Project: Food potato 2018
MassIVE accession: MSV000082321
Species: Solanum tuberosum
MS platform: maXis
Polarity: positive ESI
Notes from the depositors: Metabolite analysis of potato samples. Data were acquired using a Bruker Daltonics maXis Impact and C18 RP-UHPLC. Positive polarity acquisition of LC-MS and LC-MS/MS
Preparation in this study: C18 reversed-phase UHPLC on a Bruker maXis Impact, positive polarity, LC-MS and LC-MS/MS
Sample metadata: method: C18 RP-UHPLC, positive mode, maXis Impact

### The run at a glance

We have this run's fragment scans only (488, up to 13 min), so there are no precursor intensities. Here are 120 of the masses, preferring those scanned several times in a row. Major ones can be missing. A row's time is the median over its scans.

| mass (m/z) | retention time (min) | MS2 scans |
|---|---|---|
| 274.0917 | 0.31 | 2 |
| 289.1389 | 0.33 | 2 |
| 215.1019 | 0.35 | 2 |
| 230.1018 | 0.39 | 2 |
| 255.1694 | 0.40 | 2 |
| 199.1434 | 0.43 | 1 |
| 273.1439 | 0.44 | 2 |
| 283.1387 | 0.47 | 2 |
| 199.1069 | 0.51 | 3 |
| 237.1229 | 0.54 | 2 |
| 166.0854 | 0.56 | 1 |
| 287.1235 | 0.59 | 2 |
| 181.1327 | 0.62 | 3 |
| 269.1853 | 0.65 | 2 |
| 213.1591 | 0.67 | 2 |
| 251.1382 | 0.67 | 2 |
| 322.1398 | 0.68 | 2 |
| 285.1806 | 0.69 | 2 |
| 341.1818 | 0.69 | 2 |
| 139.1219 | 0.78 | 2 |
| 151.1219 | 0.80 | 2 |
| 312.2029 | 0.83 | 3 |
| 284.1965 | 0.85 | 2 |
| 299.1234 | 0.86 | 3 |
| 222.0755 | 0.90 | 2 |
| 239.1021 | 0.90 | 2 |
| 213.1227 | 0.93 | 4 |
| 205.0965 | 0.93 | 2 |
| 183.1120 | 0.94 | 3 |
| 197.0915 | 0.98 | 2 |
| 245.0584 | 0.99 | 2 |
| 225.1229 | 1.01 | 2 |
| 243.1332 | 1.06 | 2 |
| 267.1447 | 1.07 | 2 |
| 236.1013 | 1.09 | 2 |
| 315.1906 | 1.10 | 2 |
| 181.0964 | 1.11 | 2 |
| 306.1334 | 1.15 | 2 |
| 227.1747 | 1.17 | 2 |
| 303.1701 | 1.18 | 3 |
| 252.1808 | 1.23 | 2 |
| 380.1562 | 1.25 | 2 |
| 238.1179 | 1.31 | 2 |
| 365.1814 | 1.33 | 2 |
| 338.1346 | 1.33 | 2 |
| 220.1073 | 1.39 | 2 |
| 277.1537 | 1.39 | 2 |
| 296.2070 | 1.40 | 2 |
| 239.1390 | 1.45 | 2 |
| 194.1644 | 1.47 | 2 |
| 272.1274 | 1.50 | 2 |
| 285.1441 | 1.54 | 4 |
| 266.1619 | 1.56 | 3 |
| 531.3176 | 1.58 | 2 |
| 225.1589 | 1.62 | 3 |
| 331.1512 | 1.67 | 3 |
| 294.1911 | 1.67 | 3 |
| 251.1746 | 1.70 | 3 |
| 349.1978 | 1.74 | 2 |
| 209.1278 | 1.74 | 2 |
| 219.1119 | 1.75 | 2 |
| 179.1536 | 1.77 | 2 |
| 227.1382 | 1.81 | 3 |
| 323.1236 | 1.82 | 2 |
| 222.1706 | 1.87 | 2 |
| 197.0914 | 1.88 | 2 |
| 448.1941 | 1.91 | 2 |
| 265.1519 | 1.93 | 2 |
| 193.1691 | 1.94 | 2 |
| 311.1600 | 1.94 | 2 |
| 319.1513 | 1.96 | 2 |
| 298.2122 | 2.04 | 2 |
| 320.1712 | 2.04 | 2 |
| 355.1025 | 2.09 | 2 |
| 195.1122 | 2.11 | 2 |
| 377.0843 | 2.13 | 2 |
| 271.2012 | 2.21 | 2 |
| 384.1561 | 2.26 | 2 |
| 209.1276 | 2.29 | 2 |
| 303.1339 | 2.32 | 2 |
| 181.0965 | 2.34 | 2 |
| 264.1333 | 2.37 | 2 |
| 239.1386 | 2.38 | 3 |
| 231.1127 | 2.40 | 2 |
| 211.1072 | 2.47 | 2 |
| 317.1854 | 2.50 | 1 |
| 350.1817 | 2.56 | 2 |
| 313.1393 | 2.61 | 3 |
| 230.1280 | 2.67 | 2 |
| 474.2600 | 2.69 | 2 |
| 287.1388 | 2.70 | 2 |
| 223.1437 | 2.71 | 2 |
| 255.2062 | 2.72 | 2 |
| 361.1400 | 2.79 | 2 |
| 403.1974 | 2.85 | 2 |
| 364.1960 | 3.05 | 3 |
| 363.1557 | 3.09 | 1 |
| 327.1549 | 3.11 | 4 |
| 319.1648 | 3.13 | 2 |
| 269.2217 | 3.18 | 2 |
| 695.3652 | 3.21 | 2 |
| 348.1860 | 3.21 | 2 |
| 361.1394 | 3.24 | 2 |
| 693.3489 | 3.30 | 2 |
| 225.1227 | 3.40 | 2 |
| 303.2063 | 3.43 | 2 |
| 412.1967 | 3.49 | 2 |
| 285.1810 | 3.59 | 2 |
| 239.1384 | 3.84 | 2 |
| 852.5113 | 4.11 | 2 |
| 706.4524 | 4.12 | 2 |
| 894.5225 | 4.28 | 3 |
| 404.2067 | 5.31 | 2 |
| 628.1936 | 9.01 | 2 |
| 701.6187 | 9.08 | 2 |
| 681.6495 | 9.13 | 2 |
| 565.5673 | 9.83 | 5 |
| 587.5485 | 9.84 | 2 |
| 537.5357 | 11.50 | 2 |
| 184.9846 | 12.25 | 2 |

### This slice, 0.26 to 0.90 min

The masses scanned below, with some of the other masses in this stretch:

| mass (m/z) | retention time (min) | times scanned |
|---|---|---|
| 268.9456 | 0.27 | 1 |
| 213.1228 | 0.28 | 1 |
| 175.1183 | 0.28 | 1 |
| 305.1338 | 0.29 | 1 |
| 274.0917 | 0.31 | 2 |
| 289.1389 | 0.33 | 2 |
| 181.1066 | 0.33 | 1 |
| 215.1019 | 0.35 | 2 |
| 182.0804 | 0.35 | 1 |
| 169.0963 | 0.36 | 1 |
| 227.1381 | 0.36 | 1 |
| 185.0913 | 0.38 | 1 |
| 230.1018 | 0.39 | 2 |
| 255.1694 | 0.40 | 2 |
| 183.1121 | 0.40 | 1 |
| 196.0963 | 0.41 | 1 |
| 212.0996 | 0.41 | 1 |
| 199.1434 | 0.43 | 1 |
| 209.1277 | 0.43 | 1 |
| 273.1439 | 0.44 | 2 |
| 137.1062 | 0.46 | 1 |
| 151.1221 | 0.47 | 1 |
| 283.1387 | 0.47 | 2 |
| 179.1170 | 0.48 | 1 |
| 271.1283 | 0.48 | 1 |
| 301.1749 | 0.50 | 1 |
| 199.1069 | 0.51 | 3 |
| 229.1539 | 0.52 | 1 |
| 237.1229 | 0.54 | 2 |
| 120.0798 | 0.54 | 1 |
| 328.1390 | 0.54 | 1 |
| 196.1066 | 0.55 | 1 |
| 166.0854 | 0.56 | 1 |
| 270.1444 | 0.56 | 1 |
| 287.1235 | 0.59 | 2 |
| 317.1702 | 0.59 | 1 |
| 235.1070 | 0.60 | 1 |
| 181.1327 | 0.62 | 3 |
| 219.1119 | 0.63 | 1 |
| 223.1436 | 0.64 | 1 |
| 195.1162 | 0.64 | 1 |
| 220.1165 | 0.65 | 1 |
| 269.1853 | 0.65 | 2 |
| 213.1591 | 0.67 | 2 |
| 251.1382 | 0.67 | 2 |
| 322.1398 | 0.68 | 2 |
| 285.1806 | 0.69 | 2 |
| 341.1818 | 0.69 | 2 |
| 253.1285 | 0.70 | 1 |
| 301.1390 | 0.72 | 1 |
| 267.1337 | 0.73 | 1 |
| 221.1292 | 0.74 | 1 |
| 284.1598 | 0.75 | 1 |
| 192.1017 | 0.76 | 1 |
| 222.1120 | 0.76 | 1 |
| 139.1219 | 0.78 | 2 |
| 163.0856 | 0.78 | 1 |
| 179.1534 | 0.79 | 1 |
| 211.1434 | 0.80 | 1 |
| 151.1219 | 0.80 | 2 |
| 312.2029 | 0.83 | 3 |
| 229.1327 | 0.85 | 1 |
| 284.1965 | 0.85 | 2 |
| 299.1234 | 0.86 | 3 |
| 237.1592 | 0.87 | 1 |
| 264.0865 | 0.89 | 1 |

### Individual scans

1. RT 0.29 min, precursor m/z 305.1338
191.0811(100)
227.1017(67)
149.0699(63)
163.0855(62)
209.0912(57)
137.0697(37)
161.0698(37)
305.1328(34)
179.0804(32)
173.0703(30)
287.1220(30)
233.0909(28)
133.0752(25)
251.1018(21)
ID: Tentative: Deoxyfructosazine (C12H20N2O7, [M+H]+), OCC(O)C(O)Cc1cnc(C(O)C(O)C(O)CO)cn1, or a close isomer. Belongs to Organoheterocyclic compounds / Diazines.
Peak assignments: 305.1328: precursor; 287.1220: C12H19N2O6+ (H2O lost); 233.0909: C12H13N2O3+; 227.1017: C10H15N2O4+ (C2H6O3 lost); 209.0912: C10H13N2O3+; 191.0811: C10H11N2O2+; 179.0804: C9H11N2O2+; 173.0703: C10H9N2O+; 163.0855: C9H11N2O+; 161.0698: C9H9N2O+; 149.0699: C8H9N2O+; 137.0697: C7H9N2O+; 133.0752: C8H9N2+

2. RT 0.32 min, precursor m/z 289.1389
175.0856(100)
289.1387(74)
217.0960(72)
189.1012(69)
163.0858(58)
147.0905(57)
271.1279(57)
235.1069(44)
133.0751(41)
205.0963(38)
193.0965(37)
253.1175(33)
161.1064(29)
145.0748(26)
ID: C12H21N2O6+; most likely C12H20N2O6 as [M+H]+. No structure assigned. Estimated probability 1.00. Class: Diazines.
Chance of each structure for C12H20N2O6 [M+H]+: 4-[6-(2,3,4-trihydroxybutyl)pyrazin-2-yl]butane-1,2,3-triol, OCC(O)C(O)Cc1cncc(CC(O)C(O)CO)n1, p=0.09; 4-[5-(2,3,4-trihydroxybutyl)pyrazin-2-yl]butane-1,2,3-triol, OCC(O)C(O)Cc1cnc(CC(O)C(O)CO)cn1 (in silico), p=0.06; none of these, p=0.85
Peak assignments: 289.1387: precursor; 271.1279: C12H19N2O5+ (H2O lost); 253.1175: C12H17N2O4+ (2 H2O lost); 235.1069: C12H15N2O3+ (3 H2O lost); 217.0960: C12H13N2O2+; 205.0963: C11H13N2O2+; 193.0965: C10H13N2O2+; 189.1012: C11H13N2O+; 175.0856: C10H11N2O+; 163.0858: C9H11N2O+; 161.1064: C10H13N2+; 145.0748: C9H9N2+; 133.0751: C8H9N2+

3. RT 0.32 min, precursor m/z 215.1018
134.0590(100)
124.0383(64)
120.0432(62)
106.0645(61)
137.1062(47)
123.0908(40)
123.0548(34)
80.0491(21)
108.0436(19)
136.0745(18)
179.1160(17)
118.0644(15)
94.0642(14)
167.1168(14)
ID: C9H15N2O4+; most likely C9H14N2O4 as [M+H]+. No structure assigned. Estimated probability 0.98.
Peak assignments: 137.1062: C8H13N2+ (CH2O4 lost); 136.0745: C8H10NO+ (CH5NO3 lost); 134.0590: C8H8NO+; 124.0383: C6H6NO2+ (C3H9NO2 lost); 123.0908: C7H11N2+ (C2H4O4 lost); 123.0548: C6H7N2O+ (C3H8O3 lost); 120.0432: C7H6NO+; 118.0644: C8H8N+; 108.0436: C6H6NO+; 106.0645: C7H8N+; 94.0642: C6H8N+; 80.0491: C5H6N+

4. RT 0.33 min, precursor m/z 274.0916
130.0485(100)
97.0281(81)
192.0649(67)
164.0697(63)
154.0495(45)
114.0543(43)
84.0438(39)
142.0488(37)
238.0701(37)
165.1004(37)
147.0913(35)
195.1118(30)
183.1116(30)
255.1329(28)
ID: The ion is C11H16NO7+. Estimated probability 0.99.
Chance of each structure for C11H17NO8 [M+H-H2O]+: O=C(O)C1CCC(=O)N1CC1(O)OCC(O)C(O)C1O, p=0.08; N-Fructosyl pyroglutamate, O=C(O)C1CCC(=O)N1CC1(O)OC(CO)C(O)C1O, p=0.07; none of these, p=0.85
Peak assignments: 238.0701: C11H12NO5+ (2 H2O lost); 192.0649: C10H10NO3+; 164.0697: C9H10NO2+; 154.0495: C7H8NO3+; 142.0488: C6H8NO3+; 130.0485: C5H8NO3+; 114.0543: C5H8NO2+; 97.0281: C5H5O2+; 84.0438: C4H6NO+

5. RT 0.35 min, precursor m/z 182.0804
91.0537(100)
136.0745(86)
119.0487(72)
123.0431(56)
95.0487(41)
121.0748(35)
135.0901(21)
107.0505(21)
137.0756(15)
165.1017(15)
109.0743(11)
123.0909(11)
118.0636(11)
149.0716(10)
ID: Level 3: C9H11NO3 | [M+H]+ | Tyrosine or isomer | NC(Cc1ccc(O)cc1)C(=O)O The isomer 3-Hydroxyphenylalanine (NC(Cc1cccc(O)c1)C(=O)O) fits about as well. Compound class: Organic acids and derivatives / Carboxylic acids and derivatives.
Peak assignments: 136.0745: C8H10NO+ (CH2O2 lost); 123.0431: C7H7O2+ (C2H5NO lost); 119.0487: C8H7O+ (CH5NO2 lost); 118.0636: C8H8N+ (CH2O2 + H2O lost); 95.0487: C6H7O+ (C3H5NO2 lost); 91.0537: C7H7+ (C2H5NO3 lost)

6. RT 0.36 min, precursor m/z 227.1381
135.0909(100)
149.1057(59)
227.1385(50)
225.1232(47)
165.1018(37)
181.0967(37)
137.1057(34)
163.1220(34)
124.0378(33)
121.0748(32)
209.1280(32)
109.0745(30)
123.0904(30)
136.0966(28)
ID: C11H19N2O3+; most likely C11H18N2O3 as [M+H]+. No structure assigned. This scan alone may not settle the call. Estimated probability 0.89.
Peak assignments: 227.1385: precursor; 209.1280: C11H17N2O2+ (H2O lost); 181.0967: C9H13N2O2+ (C2H6O lost); 165.1018: C9H13N2O+ (C2H6O2 lost); 163.1220: C10H15N2+ (CH2O2 + H2O lost); 149.1057: C9H13N2+ (C2H6O3 lost); 137.1057: C8H13N2+ (C3H6O3 lost); 124.0378: C6H6NO2+; 123.0904: C7H11N2+; 121.0748: C7H9N2+; 109.0745: C6H9N2+

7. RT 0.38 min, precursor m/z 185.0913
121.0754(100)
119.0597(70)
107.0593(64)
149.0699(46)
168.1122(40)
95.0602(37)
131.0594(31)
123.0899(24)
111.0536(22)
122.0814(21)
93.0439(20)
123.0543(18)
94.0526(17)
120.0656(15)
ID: C8H13N2O3+; most likely C8H12N2O3 as [M+H]+. No structure assigned. Estimated probability 0.97. Class: Diazines.
Chance of each structure for C8H12N2O3 [M+H]+: 4-pyrazin-2-ylbutane-1,2,3-triol, OCC(O)C(O)Cc1cnccn1, p=0.49; 3-[3-(hydroxymethyl)pyrazin-2-yl]propane-1,2-diol, OCc1nccnc1CC(O)CO, p=0.04; none of these, p=0.47
Peak assignments: 149.0699: C8H9N2O+ (2 H2O lost); 131.0594: C8H7N2+ (3 H2O lost); 123.0899: C7H11N2+ (CH2O3 lost); 123.0543: C6H7N2O+ (C2H6O2 lost); 121.0754: C7H9N2+ (CH2O2 + H2O lost); 119.0597: C7H7N2+; 111.0536: C5H7N2O+ (C3H6O2 lost); 107.0593: C6H7N2+ (C2H6O3 lost); 95.0602: C5H7N2+ (C3H6O3 lost); 93.0439: C5H5N2+ (C3H8O3 lost)

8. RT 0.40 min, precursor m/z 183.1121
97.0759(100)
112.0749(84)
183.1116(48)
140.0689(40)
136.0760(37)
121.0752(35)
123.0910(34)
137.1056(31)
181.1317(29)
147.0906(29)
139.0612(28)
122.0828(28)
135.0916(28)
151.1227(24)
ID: C9H15N2O2+; most likely C9H14N2O2 as [M+H]+. No structure assigned. Estimated probability 0.84.
Peak assignments: 183.1116: precursor; 140.0689: C7H10NO2+ (C2H5N lost); 137.1056: C8H13N2+ (CH2O2 lost); 136.0760: C8H10NO+ (CH5NO lost); 123.0910: C7H11N2+ (C2H4O2 lost); 121.0752: C7H9N2+ (C2H6O2 lost); 112.0749: C6H10NO+ (C3H5NO lost); 97.0759: C5H9N2+ (C4H6O2 lost)

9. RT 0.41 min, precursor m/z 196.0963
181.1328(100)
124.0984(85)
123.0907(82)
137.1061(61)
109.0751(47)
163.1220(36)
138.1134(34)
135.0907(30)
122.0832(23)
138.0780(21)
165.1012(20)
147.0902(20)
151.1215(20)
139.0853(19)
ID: Tentative composition C10H14NO3+. Another ion of the same compound would help confirm this. Some main peaks are unassigned, so the spectrum may be mixed.

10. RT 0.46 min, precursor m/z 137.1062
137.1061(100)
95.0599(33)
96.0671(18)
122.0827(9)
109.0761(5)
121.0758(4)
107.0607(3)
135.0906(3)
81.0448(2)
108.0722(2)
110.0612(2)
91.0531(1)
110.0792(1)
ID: The ion is C8H13N2+. Estimated probability 1.00.
Peak assignments: 137.1061: precursor; 121.0758: C7H9N2+ (CH4 lost); 109.0761: C6H9N2+ (C2H4 lost); 107.0607: C6H7N2+ (C2H6 lost); 95.0599: C5H7N2+ (C3H6 lost); 91.0531: C7H7+ (CH6N2 lost); 81.0448: C4H5N2+ (C4H8 lost)

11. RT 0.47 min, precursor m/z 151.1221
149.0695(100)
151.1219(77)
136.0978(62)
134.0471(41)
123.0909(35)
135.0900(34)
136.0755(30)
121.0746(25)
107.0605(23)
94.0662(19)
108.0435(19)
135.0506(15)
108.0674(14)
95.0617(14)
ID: C9H15N2+; most likely C9H14N2 as [M+H]+. No structure assigned.

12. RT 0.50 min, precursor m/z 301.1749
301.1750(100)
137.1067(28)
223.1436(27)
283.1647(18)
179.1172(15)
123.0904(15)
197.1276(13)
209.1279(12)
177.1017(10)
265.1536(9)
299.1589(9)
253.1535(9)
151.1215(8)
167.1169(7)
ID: C14H25N2O5+ fits the precursor's mass; [M+H]+ of C14H24N2O5. Structure not assigned.
Peak assignments: 301.1750: precursor; 283.1647: C14H23N2O4+ (H2O lost); 265.1536: C14H21N2O3+ (2 H2O lost); 253.1535: C13H21N2O3+ (CH4O2 lost); 223.1436: C12H19N2O2+ (C2H6O3 lost); 209.1279: C11H17N2O2+ (C3H8O3 lost); 197.1276: C10H17N2O2+; 179.1172: C10H15N2O+; 167.1169: C9H15N2O+; 151.1215: C9H15N2+; 137.1067: C8H13N2+; 123.0904: C7H11N2+

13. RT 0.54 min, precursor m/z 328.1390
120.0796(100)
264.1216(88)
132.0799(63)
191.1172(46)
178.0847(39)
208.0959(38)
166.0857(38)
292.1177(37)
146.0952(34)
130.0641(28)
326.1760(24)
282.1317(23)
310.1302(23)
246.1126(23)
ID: C15H22NO7+; most likely C15H21NO7 as [M+H]+. No structure assigned. Estimated probability 0.99. Class: Carboxylic acids and derivatives.
Peak assignments: 292.1177: C15H18NO5+ (2 H2O lost); 282.1317: C14H20NO5+ (CH2O2 lost); 264.1216: C14H18NO4+ (CH2O2 + H2O lost); 246.1126: C14H16NO3+; 208.0959: C11H14NO3+; 178.0847: C10H12NO2+; 166.0857: C9H12NO2+; 146.0952: C10H12N+; 132.0799: C9H10N+; 130.0641: C9H8N+; 120.0796: C8H10N+

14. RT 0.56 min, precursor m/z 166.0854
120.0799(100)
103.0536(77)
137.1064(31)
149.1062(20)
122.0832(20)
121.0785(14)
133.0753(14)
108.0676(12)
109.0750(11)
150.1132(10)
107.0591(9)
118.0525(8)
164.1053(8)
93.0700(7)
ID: C9H12NO2+; most likely C9H11NO2 as [M+H]+. No structure assigned. Estimated probability 0.95.
Chance of each structure for C9H11NO2 [M+H]+: Phenylalanine, NC(Cc1ccccc1)C(=O)O, p=0.25; none of these, p=0.75
Peak assignments: 120.0799: C8H10N+ (CH2O2 lost); 103.0536: C8H7+ (CH5NO2 lost); 93.0700: C7H9+ (C2H3NO2 lost)

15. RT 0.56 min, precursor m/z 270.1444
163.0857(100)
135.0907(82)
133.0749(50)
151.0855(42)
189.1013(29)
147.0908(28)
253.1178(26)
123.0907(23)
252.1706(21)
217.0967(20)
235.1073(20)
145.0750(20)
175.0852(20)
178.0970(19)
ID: C12H20N3O4+; most likely C12H19N3O4 as [M+H]+. No structure assigned. Estimated probability 0.76.
Peak assignments: 253.1178: C12H17N2O4+ (NH3 lost); 235.1073: C12H15N2O3+ (H2O + NH3 lost); 217.0967: C12H13N2O2+ (2 H2O + NH3 lost); 189.1013: C11H13N2O+; 178.0970: C9H12N3O+ (C3H8O3 lost); 175.0852: C10H11N2O+; 163.0857: C9H11N2O+; 151.0855: C8H11N2O+; 145.0750: C9H9N2+; 133.0749: C8H9N2+; 123.0907: C7H11N2+

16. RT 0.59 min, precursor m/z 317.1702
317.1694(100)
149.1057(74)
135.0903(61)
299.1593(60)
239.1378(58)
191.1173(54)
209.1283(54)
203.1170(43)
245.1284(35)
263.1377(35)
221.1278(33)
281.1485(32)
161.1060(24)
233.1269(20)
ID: C14H25N2O6+; most likely C14H24N2O6 as [M+H]+. No structure assigned. Estimated probability 0.97. Class: Diazines.
Chance of each structure for C14H24N2O6 [M+H]+: CC(c1cnc(C(C)C(O)C(O)CO)cn1)C(O)C(O)CO, p=0.18; none of these, p=0.82
Peak assignments: 317.1694: precursor; 299.1593: C14H23N2O5+ (H2O lost); 281.1485: C14H21N2O4+ (2 H2O lost); 263.1377: C14H19N2O3+ (3 H2O lost); 245.1284: C14H17N2O2+; 239.1378: C12H19N2O3+ (C2H6O3 lost); 233.1269: C13H17N2O2+; 221.1278: C12H17N2O2+; 209.1283: C11H17N2O2+; 203.1170: C12H15N2O+; 191.1173: C11H15N2O+; 161.1060: C10H13N2+; 149.1057: C9H13N2+

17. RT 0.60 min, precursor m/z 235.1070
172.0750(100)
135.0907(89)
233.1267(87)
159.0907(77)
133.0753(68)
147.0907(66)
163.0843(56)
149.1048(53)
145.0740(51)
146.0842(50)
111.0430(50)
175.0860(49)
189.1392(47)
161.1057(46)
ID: C12H15N2O3+; most likely C12H14N2O3 as [M+H]+. No structure assigned. Estimated probability 0.94.
Peak assignments: 175.0860: C10H11N2O+ (C2H4O2 lost); 172.0750: C11H10NO+ (CH5NO2 lost); 163.0843: C9H11N2O+ (C3H4O2 lost); 161.1057: C10H13N2+ (C2H2O3 lost); 159.0907: C10H11N2+ (C2H4O3 lost); 145.0740: C9H9N2+ (C3H6O3 lost); 133.0753: C8H9N2+; 111.0430: C6H7O2+

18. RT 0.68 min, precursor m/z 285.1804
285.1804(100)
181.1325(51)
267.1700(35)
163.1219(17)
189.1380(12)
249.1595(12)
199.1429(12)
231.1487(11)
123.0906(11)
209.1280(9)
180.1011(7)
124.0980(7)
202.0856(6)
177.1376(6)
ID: Best formula C14H24N2O4 as [M+H]+; not identified further.
Peak assignments: 285.1804: precursor; 267.1700: C14H23N2O3+ (H2O lost); 249.1595: C14H21N2O2+ (2 H2O lost); 231.1487: C14H19N2O+ (3 H2O lost); 209.1280: C11H17N2O2+ (C3H8O2 lost); 199.1429: C10H19N2O2+ (C4H6O2 lost); 189.1380: C12H17N2+; 181.1325: C10H17N2O+; 180.1011: C10H14NO2+; 177.1376: C11H17N2+; 163.1219: C10H15N2+; 123.0906: C7H11N2+

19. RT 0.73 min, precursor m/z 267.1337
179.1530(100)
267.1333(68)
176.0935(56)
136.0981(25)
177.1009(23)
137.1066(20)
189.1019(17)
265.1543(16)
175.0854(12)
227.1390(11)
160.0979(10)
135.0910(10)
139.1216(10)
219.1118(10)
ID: [M+H]+ of C13H18N2O4; best candidate, uncertain: gamma-glutamyltyramine, NC(CCC(=O)NCCc1ccc(O)cc1)C(=O)O. This scan alone may not settle the call. Estimated probability 0.55.
Chance of each structure for C13H18N2O4 [M+H]+: gamma-glutamyltyramine, NC(CCC(=O)NCCc1ccc(O)cc1)C(=O)O, p=0.55; NC(=O)CCC(NCCc1ccc(O)cc1)C(=O)O, p=0.04; none of these, p=0.41
Peak assignments: 267.1333: precursor; 219.1118: C12H15N2O2+ (CH4O2 lost); 189.1019: C11H13N2O+ (C2H6O3 lost); 179.1530: C11H19N2+ (C2O4 lost); 177.1009: C10H13N2O+ (C3H6O3 lost); 175.0854: C10H11N2O+ (C3H8O3 lost); 139.1216: C8H15N2+; 137.1066: C8H13N2+

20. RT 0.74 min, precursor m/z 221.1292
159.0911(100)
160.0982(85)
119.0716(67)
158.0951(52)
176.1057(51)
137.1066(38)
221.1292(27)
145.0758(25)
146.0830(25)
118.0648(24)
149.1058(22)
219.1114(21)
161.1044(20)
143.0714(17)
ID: Tentative composition C12H17N2O2+. This scan alone may not settle the call. Estimated probability 0.61.
Peak assignments: 221.1292: precursor; 176.1057: C11H14NO+ (CH3NO lost); 159.0911: C10H11N2+ (C2H6O2 lost); 158.0951: C11H12N+ (CH5NO2 lost); 149.1058: C9H13N2+ (C3H4O2 lost); 145.0758: C9H9N2+ (C3H8O2 lost); 137.1066: C8H13N2+ (C4H4O2 lost); 118.0648: C8H8N+

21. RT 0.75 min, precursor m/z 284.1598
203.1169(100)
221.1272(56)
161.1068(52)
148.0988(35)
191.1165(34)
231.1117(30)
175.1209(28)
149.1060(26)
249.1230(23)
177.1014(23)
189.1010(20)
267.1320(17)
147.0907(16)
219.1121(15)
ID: Comes out with scan 19, and together they fit one molecule, C13H18N2O4, as [M+H]+ there and [M+NH4]+ here. So this ion is probably C13H22N3O4+.
Peak assignments: 267.1320: C13H19N2O4+ (NH3 lost); 249.1230: C13H17N2O3+ (H2O + NH3 lost); 231.1117: C13H15N2O2+ (2 H2O + NH3 lost); 221.1272: C12H17N2O2+ (CH5NO2 lost); 219.1121: C12H15N2O2+; 203.1169: C12H15N2O+; 191.1165: C11H15N2O+ (C2H7NO3 lost); 189.1010: C11H13N2O+; 177.1014: C10H13N2O+; 175.1209: C11H15N2+; 161.1068: C10H13N2+; 149.1060: C9H13N2+

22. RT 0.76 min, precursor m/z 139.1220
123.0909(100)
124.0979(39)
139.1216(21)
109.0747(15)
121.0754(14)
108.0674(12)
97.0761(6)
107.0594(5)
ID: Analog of Diethylmethyl pyrazine (CCc1ncc(C)nc1CC); mass difference -12.0000, -C. Likely C8H14N2, observed as [M+H]+. The link is tentative.
Peak assignments: 139.1216: precursor; 123.0909: C7H11N2+ (CH4 lost); 109.0747: C6H9N2+ (C2H6 lost); 97.0761: C5H9N2+ (C3H6 lost)

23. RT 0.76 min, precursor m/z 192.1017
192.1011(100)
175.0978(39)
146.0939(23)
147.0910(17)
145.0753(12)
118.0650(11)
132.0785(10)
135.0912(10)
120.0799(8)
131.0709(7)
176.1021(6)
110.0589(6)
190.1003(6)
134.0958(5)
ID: The ion is C11H14NO2+. Estimated probability 0.98.
Peak assignments: 192.1011: precursor; 146.0939: C10H12N+ (CH2O2 lost); 134.0958: C9H12N+ (C2H2O2 lost); 132.0785: C9H10N+ (C2H4O2 lost); 120.0799: C8H10N+ (C3H4O2 lost); 118.0650: C8H8N+ (C3H6O2 lost); 110.0589: C6H8NO+ (C5H6O lost)

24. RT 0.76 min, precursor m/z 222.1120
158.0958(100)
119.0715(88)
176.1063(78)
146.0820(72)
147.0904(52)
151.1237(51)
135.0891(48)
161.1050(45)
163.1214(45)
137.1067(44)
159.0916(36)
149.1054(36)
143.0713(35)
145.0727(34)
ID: C12H16NO3+; most likely C12H15NO3 as [M+H]+. No structure assigned.

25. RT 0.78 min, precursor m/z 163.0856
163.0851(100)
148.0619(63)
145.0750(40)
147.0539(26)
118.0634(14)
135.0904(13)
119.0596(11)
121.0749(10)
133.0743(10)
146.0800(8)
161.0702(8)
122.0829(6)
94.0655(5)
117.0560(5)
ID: C9H11N2O+; most likely C9H10N2O as [M+H]+. No structure assigned. Estimated probability 0.95.
Peak assignments: 163.0851: precursor; 147.0539: C8H7N2O+ (CH4 lost); 145.0750: C9H9N2+ (H2O lost); 133.0743: C8H9N2+ (CH2O lost); 121.0749: C7H9N2+ (C2H2O lost); 119.0596: C7H7N2+ (C2H4O lost); 118.0634: C8H8N+ (CH3NO lost); 94.0655: C6H8N+ (C3H3NO lost)

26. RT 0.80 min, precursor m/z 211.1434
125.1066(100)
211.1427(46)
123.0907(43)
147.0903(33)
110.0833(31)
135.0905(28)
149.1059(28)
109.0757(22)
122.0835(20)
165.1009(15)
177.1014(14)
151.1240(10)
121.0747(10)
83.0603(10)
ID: C11H19N2O2+; most likely C11H18N2O2 as [M+H]+. No structure assigned. Estimated probability 0.92.
Peak assignments: 211.1427: precursor; 177.1014: C10H13N2O+; 165.1009: C9H13N2O+ (C2H6O lost); 149.1059: C9H13N2+ (C2H6O2 lost); 125.1066: C7H13N2+ (C4H6O2 lost); 123.0907: C7H11N2+ (C4H8O2 lost); 121.0747: C7H9N2+ (C4H10O2 lost); 109.0757: C6H9N2+; 83.0603: C4H7N2+

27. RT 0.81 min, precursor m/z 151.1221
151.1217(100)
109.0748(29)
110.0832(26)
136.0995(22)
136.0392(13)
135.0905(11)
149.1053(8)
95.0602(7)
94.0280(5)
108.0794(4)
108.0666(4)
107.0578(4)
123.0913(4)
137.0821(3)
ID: C9H15N2+; most likely C9H14N2 as [M+H]+. No structure assigned. Estimated probability 0.91.
Peak assignments: 151.1217: precursor; 123.0913: C7H11N2+ (C2H4 lost); 109.0748: C6H9N2+ (C3H6 lost); 108.0794: C7H10N+ (C2H5N lost); 95.0602: C5H7N2+ (C4H8 lost)

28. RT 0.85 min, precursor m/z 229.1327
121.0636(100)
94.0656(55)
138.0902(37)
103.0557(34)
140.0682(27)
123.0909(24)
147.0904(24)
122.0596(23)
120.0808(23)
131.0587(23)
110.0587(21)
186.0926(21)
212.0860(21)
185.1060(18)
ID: Tentative composition C14H17N2O+. Estimated probability 0.58.
Chance of each structure for C14H16N2O [M+H]+: COc1ccc(C2NCCn3cccc32)cc1, p=0.38; 4-[2-(pyridin-3-ylmethylamino)ethyl]phenol, Oc1ccc(CCNCc2cccnc2)cc1, p=0.05; none of these, p=0.57
Peak assignments: 185.1060: C12H13N2+ (C2H4O lost); 138.0902: C8H12NO+ (C6H5N lost); 131.0587: C8H7N2+ (C6H10O lost); 123.0909: C7H11N2+; 122.0596: C7H8NO+; 121.0636: C8H9O+; 120.0808: C8H10N+; 110.0587: C6H8NO+; 94.0656: C6H8N+

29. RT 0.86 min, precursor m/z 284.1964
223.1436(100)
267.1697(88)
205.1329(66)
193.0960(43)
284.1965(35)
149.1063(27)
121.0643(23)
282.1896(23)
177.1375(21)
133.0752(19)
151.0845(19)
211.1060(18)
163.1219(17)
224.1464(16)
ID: Tentative composition C14H26N3O3+. Estimated probability 0.77.
Peak assignments: 267.1697: C14H23N2O3+ (NH3 lost); 223.1436: C12H19N2O2+ (C2H7NO lost); 211.1060: C10H15N2O3+ (C4H11N lost); 205.1329: C12H17N2O+; 177.1375: C11H17N2+; 163.1219: C10H15N2+; 151.0845: C8H11N2O+; 149.1063: C9H13N2+; 133.0752: C8H9N2+; 121.0643: C8H9O+

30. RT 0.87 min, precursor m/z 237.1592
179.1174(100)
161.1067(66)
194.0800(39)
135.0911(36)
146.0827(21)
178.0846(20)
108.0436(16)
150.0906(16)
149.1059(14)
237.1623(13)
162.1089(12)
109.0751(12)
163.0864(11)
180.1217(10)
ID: Tentative composition C13H21N2O2+. This scan alone may not settle the call. Estimated probability 0.71.
Chance of each structure for C13H20N2O2 [M+H]+: N-(4-aminobutyl)-3-(4-hydroxyphenyl)propanimidic acid, NCCCCNC(=O)CCc1ccc(O)cc1, p=0.39; none of these, p=0.61
Peak assignments: 179.1174: C10H15N2O+ (C3H6O lost); 178.0846: C10H12NO2+ (C3H9N lost); 163.0864: C9H11N2O+ (C4H10O lost); 161.1067: C10H13N2+ (C3H8O2 lost); 150.0906: C9H12NO+ (C4H9NO lost); 149.1059: C9H13N2+ (C4H8O2 lost); 109.0751: C6H9N2+; 108.0436: C6H6NO+

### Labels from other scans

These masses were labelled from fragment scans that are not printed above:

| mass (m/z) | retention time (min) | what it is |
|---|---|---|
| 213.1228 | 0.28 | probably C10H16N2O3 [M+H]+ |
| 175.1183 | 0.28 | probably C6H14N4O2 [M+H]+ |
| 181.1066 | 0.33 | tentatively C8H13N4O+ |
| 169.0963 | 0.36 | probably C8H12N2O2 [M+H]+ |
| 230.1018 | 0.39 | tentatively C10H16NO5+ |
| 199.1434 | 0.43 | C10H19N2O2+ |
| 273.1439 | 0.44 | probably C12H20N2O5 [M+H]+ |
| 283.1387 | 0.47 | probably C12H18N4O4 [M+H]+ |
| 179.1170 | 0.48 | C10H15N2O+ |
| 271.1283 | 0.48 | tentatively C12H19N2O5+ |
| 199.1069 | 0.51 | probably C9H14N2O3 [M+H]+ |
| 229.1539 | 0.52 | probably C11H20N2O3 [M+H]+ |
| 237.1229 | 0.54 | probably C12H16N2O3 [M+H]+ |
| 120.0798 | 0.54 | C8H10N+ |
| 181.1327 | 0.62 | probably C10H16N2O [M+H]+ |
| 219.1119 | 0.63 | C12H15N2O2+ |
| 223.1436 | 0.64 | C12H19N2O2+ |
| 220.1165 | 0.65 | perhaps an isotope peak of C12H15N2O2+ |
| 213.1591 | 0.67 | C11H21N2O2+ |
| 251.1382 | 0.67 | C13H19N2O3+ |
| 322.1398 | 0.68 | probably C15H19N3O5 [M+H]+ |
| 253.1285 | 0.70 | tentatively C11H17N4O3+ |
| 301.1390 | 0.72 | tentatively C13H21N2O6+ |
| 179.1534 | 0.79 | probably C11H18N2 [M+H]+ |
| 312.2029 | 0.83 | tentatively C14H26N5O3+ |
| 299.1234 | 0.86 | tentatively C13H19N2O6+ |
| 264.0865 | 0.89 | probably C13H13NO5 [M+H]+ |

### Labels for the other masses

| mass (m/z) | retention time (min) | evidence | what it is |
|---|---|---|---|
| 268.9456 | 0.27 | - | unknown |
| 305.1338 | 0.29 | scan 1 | tentatively Deoxyfructosazine or an isomer, C12H20N2O7 [M+H]+ |
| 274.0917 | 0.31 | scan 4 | C11H16NO7+ |
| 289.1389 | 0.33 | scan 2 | probably C12H20N2O6 [M+H]+ |
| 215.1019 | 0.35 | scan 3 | probably C9H14N2O4 [M+H]+ |
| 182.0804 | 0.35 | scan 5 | tentatively Tyrosine or an isomer, C9H11NO3 [M+H]+ |
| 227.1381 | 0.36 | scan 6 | probably C11H18N2O3 [M+H]+ |
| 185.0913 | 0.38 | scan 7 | probably C8H12N2O3 [M+H]+ |
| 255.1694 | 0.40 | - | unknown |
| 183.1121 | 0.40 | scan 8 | probably C9H14N2O2 [M+H]+ |
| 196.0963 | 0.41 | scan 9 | tentatively C10H14NO3+ (the spectrum may be mixed) |
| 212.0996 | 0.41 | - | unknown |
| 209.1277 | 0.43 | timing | probably [M+H-H2O]+ of the molecule that gives 227.1381 (C11H18N2O3) |
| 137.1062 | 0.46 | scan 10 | C8H13N2+ |
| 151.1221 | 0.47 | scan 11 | probably C9H14N2 [M+H]+ |
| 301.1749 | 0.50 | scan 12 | probably C14H24N2O5 [M+H]+ |
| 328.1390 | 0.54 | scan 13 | probably C15H21NO7 [M+H]+ |
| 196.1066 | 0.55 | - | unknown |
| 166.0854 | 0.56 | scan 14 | probably C9H11NO2 [M+H]+ |
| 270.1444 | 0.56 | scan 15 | probably C12H19N3O4 [M+H]+ |
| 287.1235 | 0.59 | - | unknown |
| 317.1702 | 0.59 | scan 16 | probably C14H24N2O6 [M+H]+ |
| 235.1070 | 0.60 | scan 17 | probably C12H14N2O3 [M+H]+ |
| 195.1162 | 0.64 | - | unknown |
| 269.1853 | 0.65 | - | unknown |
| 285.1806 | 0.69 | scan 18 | probably C14H24N2O4 [M+H]+ |
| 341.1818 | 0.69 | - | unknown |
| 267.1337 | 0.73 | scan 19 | tentatively gamma-glutamyltyramine, C13H18N2O4 [M+H]+ |
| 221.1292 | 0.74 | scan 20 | tentatively C12H17N2O2+ |
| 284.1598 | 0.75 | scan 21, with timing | probably [M+NH4]+ of the molecule that gives 267.1337 (tentatively gamma-glutamyltyramine) |
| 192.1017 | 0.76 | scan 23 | C11H14NO2+ |
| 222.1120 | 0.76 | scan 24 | probably C12H15NO3 [M+H]+ |
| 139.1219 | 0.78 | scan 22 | probably C8H14N2 [M+H]+ |
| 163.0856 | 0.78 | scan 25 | probably C9H10N2O [M+H]+ |
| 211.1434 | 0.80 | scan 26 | probably C11H18N2O2 [M+H]+ |
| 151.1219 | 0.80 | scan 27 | probably C9H14N2 [M+H]+ |
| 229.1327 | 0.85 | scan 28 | tentatively C14H17N2O+ |
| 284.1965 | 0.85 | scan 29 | tentatively C14H26N3O3+ |
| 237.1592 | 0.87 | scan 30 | tentatively C13H21N2O2+ |

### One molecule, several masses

- At 0.36 min, 2 masses probably come from one molecule, C11H18N2O3: 227.1381 [M+H]+ and 209.1277 [M+H-H2O]+.
- At 0.73 min, 2 masses probably come from one molecule, tentatively gamma-glutamyltyramine (C13H18N2O4): 267.1337 [M+H]+ and 284.1598 [M+NH4]+.